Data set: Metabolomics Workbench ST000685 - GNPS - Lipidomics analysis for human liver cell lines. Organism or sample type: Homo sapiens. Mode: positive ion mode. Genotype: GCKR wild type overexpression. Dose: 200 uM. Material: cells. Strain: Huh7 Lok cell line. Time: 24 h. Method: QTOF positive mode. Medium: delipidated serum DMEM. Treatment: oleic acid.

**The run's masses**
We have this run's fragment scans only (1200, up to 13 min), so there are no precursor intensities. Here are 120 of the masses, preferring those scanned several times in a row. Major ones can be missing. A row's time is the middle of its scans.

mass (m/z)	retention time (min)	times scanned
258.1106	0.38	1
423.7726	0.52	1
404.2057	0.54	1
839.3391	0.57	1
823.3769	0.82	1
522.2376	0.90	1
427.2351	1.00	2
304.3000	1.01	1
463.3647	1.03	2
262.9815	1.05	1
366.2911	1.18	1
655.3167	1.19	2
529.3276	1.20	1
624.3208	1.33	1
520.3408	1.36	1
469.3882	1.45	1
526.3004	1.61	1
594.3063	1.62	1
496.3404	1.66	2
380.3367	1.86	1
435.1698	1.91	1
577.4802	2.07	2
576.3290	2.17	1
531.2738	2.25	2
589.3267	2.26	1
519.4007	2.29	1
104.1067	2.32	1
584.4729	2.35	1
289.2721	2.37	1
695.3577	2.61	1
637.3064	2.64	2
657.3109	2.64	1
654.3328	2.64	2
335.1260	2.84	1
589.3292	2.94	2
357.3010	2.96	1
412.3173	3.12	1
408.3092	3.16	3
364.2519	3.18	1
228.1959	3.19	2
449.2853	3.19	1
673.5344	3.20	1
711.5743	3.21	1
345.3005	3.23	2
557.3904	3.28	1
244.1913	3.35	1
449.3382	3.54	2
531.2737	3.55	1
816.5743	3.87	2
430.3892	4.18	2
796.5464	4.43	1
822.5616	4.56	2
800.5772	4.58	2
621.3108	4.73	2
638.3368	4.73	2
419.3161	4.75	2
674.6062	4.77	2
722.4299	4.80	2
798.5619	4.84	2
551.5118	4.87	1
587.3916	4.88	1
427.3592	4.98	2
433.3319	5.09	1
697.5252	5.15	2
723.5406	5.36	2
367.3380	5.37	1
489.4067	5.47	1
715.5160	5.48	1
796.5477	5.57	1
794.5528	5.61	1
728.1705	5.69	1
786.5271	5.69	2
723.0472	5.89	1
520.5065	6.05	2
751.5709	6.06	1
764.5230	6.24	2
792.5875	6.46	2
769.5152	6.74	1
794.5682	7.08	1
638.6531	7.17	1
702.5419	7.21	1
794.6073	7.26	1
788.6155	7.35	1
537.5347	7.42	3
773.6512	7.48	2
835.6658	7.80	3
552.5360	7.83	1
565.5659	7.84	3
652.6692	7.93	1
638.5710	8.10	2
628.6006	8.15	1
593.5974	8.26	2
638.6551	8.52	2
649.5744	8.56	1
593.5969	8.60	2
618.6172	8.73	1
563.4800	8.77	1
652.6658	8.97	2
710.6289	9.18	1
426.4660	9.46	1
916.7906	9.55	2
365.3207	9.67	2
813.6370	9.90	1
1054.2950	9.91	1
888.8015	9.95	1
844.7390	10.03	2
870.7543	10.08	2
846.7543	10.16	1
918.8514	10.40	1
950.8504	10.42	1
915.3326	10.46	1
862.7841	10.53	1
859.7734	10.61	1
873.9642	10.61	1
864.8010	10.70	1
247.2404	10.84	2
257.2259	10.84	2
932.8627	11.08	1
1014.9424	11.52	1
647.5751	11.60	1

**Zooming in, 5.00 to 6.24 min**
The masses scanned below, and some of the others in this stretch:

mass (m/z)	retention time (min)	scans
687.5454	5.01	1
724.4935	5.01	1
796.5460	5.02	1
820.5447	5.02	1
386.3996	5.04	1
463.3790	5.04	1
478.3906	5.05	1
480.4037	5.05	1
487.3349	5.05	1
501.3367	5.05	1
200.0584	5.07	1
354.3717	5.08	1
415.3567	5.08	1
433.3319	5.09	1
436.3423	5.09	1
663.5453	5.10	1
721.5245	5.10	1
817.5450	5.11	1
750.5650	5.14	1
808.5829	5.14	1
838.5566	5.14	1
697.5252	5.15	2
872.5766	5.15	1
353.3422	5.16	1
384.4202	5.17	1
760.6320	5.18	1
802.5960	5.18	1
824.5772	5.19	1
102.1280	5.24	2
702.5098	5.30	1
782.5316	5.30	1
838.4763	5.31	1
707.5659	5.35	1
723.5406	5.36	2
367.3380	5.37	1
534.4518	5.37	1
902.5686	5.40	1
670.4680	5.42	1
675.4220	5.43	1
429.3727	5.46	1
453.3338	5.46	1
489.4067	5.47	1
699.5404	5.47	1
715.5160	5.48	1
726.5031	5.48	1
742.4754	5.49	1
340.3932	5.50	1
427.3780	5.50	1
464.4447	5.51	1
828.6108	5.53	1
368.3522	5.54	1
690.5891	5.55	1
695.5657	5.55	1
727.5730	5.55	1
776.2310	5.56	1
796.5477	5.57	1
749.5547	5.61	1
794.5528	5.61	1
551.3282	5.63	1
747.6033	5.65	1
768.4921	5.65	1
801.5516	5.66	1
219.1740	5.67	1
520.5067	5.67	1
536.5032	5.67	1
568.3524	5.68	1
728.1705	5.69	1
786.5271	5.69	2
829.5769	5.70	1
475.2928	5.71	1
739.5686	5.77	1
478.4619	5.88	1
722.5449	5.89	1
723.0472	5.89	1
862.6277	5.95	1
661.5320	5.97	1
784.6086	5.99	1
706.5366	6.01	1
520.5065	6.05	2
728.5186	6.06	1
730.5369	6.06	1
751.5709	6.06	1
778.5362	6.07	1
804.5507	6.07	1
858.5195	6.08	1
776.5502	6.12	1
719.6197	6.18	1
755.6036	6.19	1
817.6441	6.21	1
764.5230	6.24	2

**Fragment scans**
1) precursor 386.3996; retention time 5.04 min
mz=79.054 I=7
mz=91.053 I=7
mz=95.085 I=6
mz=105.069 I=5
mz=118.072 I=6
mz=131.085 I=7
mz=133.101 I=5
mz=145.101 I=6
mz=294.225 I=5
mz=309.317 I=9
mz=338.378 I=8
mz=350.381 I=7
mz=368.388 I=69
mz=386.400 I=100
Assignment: Fragments: 368.388 C24H50NO+, 338.378 C23H48N+. Tentative composition C24H52NO2+.

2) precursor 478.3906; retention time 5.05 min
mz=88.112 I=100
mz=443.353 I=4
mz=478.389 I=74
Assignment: Tentative composition C29H52NO4+. A better scan would help confirm this.

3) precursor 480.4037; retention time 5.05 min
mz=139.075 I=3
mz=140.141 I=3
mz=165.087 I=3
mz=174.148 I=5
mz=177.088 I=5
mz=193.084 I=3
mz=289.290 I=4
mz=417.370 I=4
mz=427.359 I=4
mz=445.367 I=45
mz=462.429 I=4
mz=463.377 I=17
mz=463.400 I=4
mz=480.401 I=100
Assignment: Assigned product ions: 463.377 C29H51O4+, 445.367 C29H49O3+, 417.370 C28H49O2+, 289.290 C21H37+, 174.148 C9H20NO2+, 139.075 C8H11O2+. C29H54NO4+; most likely C29H50O4 as [M+NH4]+. No structure assigned.
Ranked candidates for C29H50O4 [M+NH4]+:
- Alpha-Tocospiro A, CC(=O)C1(O)C(C)=C(C)C(=O)C12CCC(C)(CCCC(C)CCCC(C)CCCC(C)C)O2 (18%)
- CC1=C(C)C(=O)C2(CCC(C)(O)CCCC(C)CCCC(C)CCCC(C)C)OC2(C)C1=O (12%)
- CC(=O)C12OC(C)(CCCC(C)CCCC(C)CCCC(C)C)CCC1(O)C(=O)C(C)=C2C (7%)
- not listed (63%)

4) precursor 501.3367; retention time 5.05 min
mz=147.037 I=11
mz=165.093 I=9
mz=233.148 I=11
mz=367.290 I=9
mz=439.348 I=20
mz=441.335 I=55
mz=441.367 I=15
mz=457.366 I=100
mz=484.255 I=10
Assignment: Elutes with scan 3, and together they fit one molecule, C29H50O4, as [M+NH4]+ there and [M+K]+ here. The ion is then C29H50KO4+.

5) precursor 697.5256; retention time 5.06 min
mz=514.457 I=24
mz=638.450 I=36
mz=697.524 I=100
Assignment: [M+Na]+ of SM 32:1;O2, C37H75N2O6P.

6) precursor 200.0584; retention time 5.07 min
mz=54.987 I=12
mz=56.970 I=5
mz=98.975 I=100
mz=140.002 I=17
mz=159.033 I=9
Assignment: Probably not a sample metabolite as such: calcium adduct ion, CaC7H14NO3+.

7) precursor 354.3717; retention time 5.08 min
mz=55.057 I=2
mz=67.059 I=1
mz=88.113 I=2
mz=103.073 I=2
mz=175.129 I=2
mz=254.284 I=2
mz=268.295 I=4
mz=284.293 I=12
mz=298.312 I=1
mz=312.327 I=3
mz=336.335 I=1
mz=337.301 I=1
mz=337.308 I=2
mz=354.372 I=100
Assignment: Peaks explained: 312.327 C20H42NO+, 298.312 C19H40NO+, 284.293 C18H38NO+, 254.284 C17H36N+. C23H48NO+; most likely C23H47NO as [M+H]+. No structure assigned.
Ranked candidates for C23H47NO [M+H]+:
- N-(3-methylbutyl)octadecanamide, CCCCCCCCCCCCCCCCCC(=O)NCCC(C)C (18%)
- N-pentan-3-yloctadecanamide, CCCCCCCCCCCCCCCCCC(=O)NC(CC)CC (3%)
- not listed (79%)

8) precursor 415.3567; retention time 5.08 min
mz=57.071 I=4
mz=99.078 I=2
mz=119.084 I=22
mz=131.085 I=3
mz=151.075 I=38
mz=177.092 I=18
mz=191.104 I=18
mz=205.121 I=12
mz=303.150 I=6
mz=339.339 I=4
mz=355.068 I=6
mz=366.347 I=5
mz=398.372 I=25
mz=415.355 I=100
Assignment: Composition C28H47O2+; not identified further. A better scan would help confirm this.

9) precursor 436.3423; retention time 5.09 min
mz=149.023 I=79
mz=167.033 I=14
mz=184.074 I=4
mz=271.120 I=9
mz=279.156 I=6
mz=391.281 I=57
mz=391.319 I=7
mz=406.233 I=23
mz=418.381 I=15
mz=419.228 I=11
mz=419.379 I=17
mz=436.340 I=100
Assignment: Composition C26H46NO4+; not identified further. A better scan would help confirm this.

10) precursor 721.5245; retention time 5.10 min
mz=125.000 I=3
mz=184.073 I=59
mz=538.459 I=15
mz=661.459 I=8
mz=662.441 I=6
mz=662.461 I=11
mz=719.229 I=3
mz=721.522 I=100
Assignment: Peaks explained: 661.459 C39H66O6P+, 184.073 C5H15NO4P+, 125.000 C2H6O4P+. C41H74N2O6P+; most likely C41H73N2O6P as [M+H]+. No structure assigned.

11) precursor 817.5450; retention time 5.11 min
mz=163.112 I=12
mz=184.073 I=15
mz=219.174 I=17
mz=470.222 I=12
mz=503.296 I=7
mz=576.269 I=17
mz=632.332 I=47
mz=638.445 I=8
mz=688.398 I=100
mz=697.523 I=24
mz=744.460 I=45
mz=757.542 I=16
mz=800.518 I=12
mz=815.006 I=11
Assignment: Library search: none. Formula: undetermined. Precursor loses NH3 to 800.518. By mass alone: 163.112 C11H15O+.

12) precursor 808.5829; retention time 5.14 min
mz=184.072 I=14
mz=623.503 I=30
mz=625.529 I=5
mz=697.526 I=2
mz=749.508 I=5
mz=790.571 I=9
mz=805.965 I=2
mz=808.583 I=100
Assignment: A weak lead: PC 38:5, C46H82NO8P, [M+H]+. A better scan would help confirm this.

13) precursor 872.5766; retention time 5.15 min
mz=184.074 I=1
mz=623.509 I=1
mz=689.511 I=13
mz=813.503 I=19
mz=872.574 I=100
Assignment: Probably PC 40:6;O, C48H84NO9P, as [M+Na]+.

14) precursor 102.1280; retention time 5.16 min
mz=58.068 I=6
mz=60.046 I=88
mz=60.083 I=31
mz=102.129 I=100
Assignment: Tentative composition C6H16N+.

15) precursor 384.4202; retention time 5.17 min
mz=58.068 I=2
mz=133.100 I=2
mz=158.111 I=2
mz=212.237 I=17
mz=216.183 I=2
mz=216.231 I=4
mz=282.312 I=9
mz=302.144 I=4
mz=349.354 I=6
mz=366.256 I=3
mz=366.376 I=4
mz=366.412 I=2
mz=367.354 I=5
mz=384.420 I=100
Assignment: Assigned ions: 216.231 C13H30NO+, 212.237 C14H30N+. Tentative composition C25H54NO+.

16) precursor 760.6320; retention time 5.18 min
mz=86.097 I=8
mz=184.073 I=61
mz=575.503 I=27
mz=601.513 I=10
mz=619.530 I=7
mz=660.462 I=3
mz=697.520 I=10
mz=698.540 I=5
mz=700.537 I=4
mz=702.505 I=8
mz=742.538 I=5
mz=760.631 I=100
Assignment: Probably SM 37:2;O2, C42H83N2O6P, as [M+NH4]+.

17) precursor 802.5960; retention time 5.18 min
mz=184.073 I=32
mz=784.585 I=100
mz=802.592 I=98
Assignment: Assigned ions: 784.585 C44H83NO8P+, 184.073 C5H15NO4P+. C44H85NO9P+; most likely C44H84NO9P as [M+H]+. No structure assigned.

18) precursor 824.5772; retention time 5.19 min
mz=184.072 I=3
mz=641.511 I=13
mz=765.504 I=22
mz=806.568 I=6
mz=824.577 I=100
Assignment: Appears at about the same time as scan 17, and together they fit one molecule, C44H84NO9P, as [M+H]+ there and [M+Na]+ here. A weak lead: PC 36:2;O, C44H84NO9P, [M+Na]+. Another ion of the same compound would help confirm this.

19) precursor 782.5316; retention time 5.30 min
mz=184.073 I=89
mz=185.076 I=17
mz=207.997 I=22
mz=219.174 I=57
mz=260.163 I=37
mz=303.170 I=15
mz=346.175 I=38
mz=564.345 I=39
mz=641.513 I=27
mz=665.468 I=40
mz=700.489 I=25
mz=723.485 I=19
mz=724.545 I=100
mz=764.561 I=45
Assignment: Fragment formulas: 700.489 C38H71NO8P+, 665.468 C42H66O4P+, 564.345 C31H51NO6P+, 260.163 C16H22NO2+, 219.174 C15H23O+, 184.073 C5H15NO4P+. Tentative composition C43H77NO9P+.

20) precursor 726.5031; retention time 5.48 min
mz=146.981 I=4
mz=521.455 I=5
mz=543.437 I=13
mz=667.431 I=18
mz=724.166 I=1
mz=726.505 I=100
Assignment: Fragments: 667.431 C35H65NaO8P+, 146.981 C2H5NaO4P+. [M+Na]+ of PC 30:1, C38H74NO8P.

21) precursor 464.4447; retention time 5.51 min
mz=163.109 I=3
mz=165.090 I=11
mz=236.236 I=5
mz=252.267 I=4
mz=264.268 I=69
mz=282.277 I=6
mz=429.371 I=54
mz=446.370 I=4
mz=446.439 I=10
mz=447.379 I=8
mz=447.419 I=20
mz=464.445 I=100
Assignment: Assigned product ions: 447.419 C30H55O2+, 264.268 C18H34N+, 165.090 C10H13O2+. ceramide; Cer 18:1;O2/12:0; C30H59NO3; [M+H-H2O]+. Double-bond positions are not determined.

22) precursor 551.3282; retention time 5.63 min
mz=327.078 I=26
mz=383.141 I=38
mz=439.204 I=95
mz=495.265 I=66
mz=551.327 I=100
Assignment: Peaks explained: 495.265 C30H40O4P+, 439.204 C26H32O4P+, 383.141 C22H24O4P+, 327.078 C18H16O4P+. [M+H]+ of C34H47O4P; best candidate, uncertain: bis(2,4-ditert-butylphenyl) phenyl phosphate, CC(C)(C)c1ccc(OP(=O)(Oc2ccccc2)Oc2ccc(C(C)(C)C)cc2C(C)(C)C)c(C(C)(C)C)c1.
Ranked candidates for C34H47O4P [M+H]+:
- bis(2,4-ditert-butylphenyl) phenyl phosphate, CC(C)(C)c1ccc(OP(=O)(Oc2ccccc2)Oc2ccc(C(C)(C)C)cc2C(C)(C)C)c(C(C)(C)C)c1 (55%)
- not listed (45%)

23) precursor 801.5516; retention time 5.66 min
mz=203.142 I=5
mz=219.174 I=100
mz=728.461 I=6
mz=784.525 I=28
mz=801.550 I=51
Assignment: Fragments: 784.525 C48H70N3O6+, 728.461 C44H62N3O6+, 219.174 C15H23O+, 203.142 C14H19O+. [M+NH4]+ of C48H69N3O6; best candidate, uncertain: Irganox 3114, CC(C)(C)c1cc(Cn2c(=O)n(Cc3cc(C(C)(C)C)c(O)c(C(C)(C)C)c3)c(=O)n(Cc3cc(C(C)(C)C)c(O)c(C(C)(C)C)c3)c2=O)cc(C(C)(C)C)c1O.
Ranked candidates for C48H69N3O6 [M+NH4]+:
- Irganox 3114, CC(C)(C)c1cc(Cn2c(=O)n(Cc3cc(C(C)(C)C)c(O)c(C(C)(C)C)c3)c(=O)n(Cc3cc(C(C)(C)C)c(O)c(C(C)(C)C)c3)c2=O)cc(C(C)(C)C)c1O (66%)
- not listed (34%)

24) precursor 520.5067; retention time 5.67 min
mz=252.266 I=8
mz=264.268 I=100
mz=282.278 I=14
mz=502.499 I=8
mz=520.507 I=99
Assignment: Fragments: 502.499 C34H64NO+, 282.278 C18H36NO+, 264.268 C18H34N+, 252.266 C17H34N+. Cer 18:1;O2/16:0, C34H67NO3, [M+H-H2O]+; ceramide by its class-specific fragments.

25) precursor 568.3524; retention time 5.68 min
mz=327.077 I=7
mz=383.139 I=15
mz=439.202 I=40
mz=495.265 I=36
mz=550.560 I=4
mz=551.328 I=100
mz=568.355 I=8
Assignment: Elutes with scan 22, and together they fit one molecule, C34H47O4P, as [M+H]+ there and [M+NH4]+ here. That would make the ion C34H51NO4P+.
Ranked candidates for C34H47O4P [M+NH4]+:
- bis(2,4-ditert-butylphenyl) phenyl phosphate, CC(C)(C)c1ccc(OP(=O)(Oc2ccccc2)Oc2ccc(C(C)(C)C)cc2C(C)(C)C)c(C(C)(C)C)c1 (22%)
- CC(C)(C)c1ccc(OP(=O)(Oc2ccc(C(C)(C)C)cc2)Oc2ccc(C(C)(C)C)cc2C(C)(C)C)cc1 (in silico) (12%)
- not listed (66%)

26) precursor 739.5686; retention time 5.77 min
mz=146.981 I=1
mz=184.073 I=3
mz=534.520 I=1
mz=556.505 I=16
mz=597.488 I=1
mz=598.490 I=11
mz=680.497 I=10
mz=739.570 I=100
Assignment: Tentative composition C40H81N2NaO6P+. A better scan would help confirm this.

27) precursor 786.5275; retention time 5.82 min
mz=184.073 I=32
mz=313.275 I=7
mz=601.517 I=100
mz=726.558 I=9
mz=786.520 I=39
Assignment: Fragment formulas: 601.517 C39H69O4+, 313.275 C19H37O3+. [M+H]+ of PS 36:3, C42H76NO10P (rule-based lipid annotation). Sum composition; the individual chains are not resolved.

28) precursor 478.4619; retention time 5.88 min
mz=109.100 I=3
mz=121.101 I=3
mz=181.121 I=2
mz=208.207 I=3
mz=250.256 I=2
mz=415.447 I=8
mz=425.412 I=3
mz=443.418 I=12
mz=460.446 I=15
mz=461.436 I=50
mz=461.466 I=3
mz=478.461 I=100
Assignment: Assigned product ions: 461.436 C31H57O2+, 425.412 C31H53+, 208.207 C14H26N+, 181.121 C11H17O2+, 121.101 C9H13+, 109.100 C8H13+. Tentative composition C31H60NO2+.

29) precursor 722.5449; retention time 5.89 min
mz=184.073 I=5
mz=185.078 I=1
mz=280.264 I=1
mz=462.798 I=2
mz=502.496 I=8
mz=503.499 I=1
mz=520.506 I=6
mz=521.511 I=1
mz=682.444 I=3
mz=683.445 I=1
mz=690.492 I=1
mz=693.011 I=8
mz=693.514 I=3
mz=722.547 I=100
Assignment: Tentative composition C42H77NO6P+. A better scan would help confirm this.

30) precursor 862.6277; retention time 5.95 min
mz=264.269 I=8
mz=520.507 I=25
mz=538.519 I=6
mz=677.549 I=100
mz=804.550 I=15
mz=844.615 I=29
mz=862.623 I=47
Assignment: Peaks explained: 844.615 C46H86NO12+, 804.550 C42H78NO13+, 520.507 C34H66NO2+. Composition C46H88NO13+; not identified further.

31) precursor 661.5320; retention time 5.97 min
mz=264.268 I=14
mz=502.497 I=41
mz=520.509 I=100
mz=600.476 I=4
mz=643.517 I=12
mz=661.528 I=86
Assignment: Tentative composition C36H74N2O6P+. A better scan would help confirm this.

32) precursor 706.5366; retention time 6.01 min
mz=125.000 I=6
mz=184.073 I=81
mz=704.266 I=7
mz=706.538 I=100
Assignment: Assigned product ions: 184.073 C5H15NO4P+, 125.000 C2H6O4P+. Fragments are those of a phosphatidylcholine. Mass fits PC 30:0, C38H76NO8P, as [M+H]+. Sum composition; the individual chains are not resolved.

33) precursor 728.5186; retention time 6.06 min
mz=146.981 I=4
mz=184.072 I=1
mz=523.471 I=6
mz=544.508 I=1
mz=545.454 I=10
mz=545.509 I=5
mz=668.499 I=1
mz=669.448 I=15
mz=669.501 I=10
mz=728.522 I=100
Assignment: Elutes with scan 32, and together they fit one molecule, C38H76NO8P, as [M+H]+ there and [M+Na]+ here. That would make the ion C38H76NNaO8P+.

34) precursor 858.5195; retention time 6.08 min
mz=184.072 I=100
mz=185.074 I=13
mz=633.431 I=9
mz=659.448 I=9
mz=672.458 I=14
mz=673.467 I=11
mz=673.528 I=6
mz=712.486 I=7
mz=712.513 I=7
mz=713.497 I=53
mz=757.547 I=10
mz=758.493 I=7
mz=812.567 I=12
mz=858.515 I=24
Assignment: Tentative composition C46H78NNaO10P+. A better scan would help confirm this.

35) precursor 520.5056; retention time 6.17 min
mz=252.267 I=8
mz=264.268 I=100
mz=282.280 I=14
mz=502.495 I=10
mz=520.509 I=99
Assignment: Composition C34H66NO2+; not identified further.

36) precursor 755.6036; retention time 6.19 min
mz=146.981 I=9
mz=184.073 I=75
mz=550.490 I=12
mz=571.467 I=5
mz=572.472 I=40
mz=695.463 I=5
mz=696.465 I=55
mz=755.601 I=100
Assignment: C43H84N2O6P+; most likely C43H83N2O6P as [M+H]+. No structure assigned.

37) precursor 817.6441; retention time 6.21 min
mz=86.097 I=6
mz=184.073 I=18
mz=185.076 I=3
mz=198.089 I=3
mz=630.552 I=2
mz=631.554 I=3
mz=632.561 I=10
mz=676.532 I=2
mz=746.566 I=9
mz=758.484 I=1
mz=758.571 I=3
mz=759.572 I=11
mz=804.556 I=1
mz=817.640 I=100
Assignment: Assigned product ions: 746.566 C41H81NO8P+, 632.561 C40H74NO4+, 184.073 C5H15NO4P+. Tentative composition C45H90N2O8P+.

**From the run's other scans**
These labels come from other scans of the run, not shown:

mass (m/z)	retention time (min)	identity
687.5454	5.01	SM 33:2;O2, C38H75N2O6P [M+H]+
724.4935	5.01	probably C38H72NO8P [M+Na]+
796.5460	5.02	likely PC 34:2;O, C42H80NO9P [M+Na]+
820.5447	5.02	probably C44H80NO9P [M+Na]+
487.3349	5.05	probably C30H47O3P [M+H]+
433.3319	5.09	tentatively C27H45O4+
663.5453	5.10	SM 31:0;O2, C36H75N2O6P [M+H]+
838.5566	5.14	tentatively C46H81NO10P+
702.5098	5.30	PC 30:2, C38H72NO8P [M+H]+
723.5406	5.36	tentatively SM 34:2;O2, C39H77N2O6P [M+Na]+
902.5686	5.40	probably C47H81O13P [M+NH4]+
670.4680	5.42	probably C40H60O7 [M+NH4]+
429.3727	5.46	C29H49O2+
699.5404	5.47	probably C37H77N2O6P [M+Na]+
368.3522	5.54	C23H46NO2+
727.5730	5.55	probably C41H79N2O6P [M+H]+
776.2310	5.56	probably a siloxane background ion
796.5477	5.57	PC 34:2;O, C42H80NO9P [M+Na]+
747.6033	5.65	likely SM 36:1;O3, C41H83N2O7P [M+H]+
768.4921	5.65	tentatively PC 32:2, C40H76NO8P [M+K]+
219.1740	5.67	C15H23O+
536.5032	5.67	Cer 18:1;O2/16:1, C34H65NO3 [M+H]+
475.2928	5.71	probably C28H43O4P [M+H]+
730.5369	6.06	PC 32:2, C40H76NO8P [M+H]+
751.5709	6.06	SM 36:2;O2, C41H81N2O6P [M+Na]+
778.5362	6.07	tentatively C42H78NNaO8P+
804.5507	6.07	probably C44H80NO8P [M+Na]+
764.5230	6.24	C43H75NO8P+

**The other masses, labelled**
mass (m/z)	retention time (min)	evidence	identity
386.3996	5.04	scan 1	tentatively C24H52NO2+
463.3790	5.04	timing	probably [M+H]+ of the molecule that gives 480.4037 (C29H50O4)
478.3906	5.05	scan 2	tentatively C29H52NO4+
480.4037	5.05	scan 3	probably C29H50O4 [M+NH4]+
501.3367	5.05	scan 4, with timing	probably [M+K]+ of the molecule that gives 480.4037 (C29H50O4)
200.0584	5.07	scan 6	probably a calcium adduct ion
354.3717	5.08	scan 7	probably C23H47NO [M+H]+
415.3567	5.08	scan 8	probably C28H47O2+
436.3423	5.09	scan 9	probably C26H46NO4+
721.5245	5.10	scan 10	probably C41H73N2O6P [M+H]+
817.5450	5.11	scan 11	unknown
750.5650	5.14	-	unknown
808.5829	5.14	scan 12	tentatively PC 38:5, C46H82NO8P [M+H]+
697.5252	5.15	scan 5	SM 32:1;O2, C37H75N2O6P [M+Na]+
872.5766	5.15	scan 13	likely PC 40:6;O, C48H84NO9P [M+Na]+
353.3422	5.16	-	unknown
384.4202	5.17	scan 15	tentatively C25H54NO+
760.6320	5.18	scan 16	likely SM 37:2;O2, C42H83N2O6P [M+NH4]+
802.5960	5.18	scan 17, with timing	probably [M+H]+ of the molecule that gives 824.5772 (tentatively PC 36:2;O)
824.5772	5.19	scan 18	tentatively PC 36:2;O, C44H84NO9P [M+Na]+
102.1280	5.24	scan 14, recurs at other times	tentatively C6H16N+ (perhaps background, or a peak's tail)
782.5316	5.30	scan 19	tentatively C43H77NO9P+
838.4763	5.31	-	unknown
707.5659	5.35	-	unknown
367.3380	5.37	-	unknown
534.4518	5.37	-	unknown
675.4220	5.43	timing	probably [M+Na]+ of the molecule that gives 670.4680 (C40H60O7)
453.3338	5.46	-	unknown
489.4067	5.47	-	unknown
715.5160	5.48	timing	probably [M+K]+ of the molecule that gives 699.5404 (C37H77N2O6P)
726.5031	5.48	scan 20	PC 30:1, C38H74NO8P [M+Na]+
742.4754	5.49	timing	probably [M+K]+ of the molecule that gives 726.5031 (PC 30:1)
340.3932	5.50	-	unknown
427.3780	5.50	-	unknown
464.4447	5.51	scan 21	Cer 18:1;O2/12:0, C30H59NO3 [M+H-H2O]+
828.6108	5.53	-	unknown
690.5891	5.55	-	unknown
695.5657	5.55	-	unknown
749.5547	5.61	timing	probably [M+Na]+ of the molecule that gives 727.5730 (C41H79N2O6P)
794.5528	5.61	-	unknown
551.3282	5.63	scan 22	tentatively bis(2,4-ditert-butylphenyl) phenyl phosphate, C34H47O4P [M+H]+, usually a lab contaminant
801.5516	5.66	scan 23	tentatively Irganox 3114, C48H69N3O6 [M+NH4]+, usually a lab contaminant
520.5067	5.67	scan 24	Cer 18:1;O2/16:0, C34H67NO3 [M+H-H2O]+
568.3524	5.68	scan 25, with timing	probably [M+NH4]+ of the molecule that gives 551.3282 (tentatively bis(2,4-ditert-butylphenyl) phenyl phosphate), usually a lab contaminant
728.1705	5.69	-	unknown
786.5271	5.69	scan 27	PS 36:3, C42H76NO10P [M+H]+
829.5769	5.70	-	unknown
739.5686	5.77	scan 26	tentatively C40H81N2NaO6P+
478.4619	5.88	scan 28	tentatively C31H60NO2+
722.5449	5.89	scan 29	tentatively C42H77NO6P+
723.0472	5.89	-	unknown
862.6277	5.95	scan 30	probably C46H88NO13+
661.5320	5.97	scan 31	tentatively C36H74N2O6P+
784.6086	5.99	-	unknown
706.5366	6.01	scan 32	PC 30:0, C38H76NO8P [M+H]+
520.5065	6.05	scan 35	C34H66NO2+
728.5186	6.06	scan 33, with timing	probably [M+Na]+ of the molecule that gives 706.5366 (PC 30:0)
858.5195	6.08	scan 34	tentatively C46H78NNaO10P+
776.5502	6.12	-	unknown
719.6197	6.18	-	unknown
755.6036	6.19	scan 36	probably C43H83N2O6P [M+H]+
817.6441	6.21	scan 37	tentatively C45H90N2O8P+

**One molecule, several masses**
- At 5.05 min, 3 masses probably come from one molecule, C29H50O4: 480.4037 [M+NH4]+, 463.3790 [M+H]+ and 501.3367 [M+K]+.
- At 5.19 min, 2 masses probably come from one molecule, tentatively PC 36:2;O (C44H84NO9P): 824.5772 [M+Na]+ and 802.5960 [M+H]+.
- At 5.42 min, 2 masses probably come from one molecule, C40H60O7: 670.4680 [M+NH4]+ and 675.4220 [M+Na]+.
- At 5.47 min, 2 masses probably come from one molecule, C37H77N2O6P: 699.5404 [M+Na]+ and 715.5160 [M+K]+.
- At 5.48 min, 2 masses probably come from one molecule, PC 30:1 (C38H74NO8P): 726.5031 [M+Na]+ and 742.4754 [M+K]+.
- At 5.55 min, 2 masses probably come from one molecule, C41H79N2O6P: 727.5730 [M+H]+ and 749.5547 [M+Na]+.
- At 5.63 min, 2 masses probably come from one molecule, tentatively bis(2,4-ditert-butylphenyl) phenyl phosphate (C34H47O4P), usually a lab contaminant: 551.3282 [M+H]+ and 568.3524 [M+NH4]+.
- At 6.01 min, 2 masses probably come from one molecule, PC 30:0 (C38H76NO8P): 706.5366 [M+H]+ and 728.5186 [M+Na]+.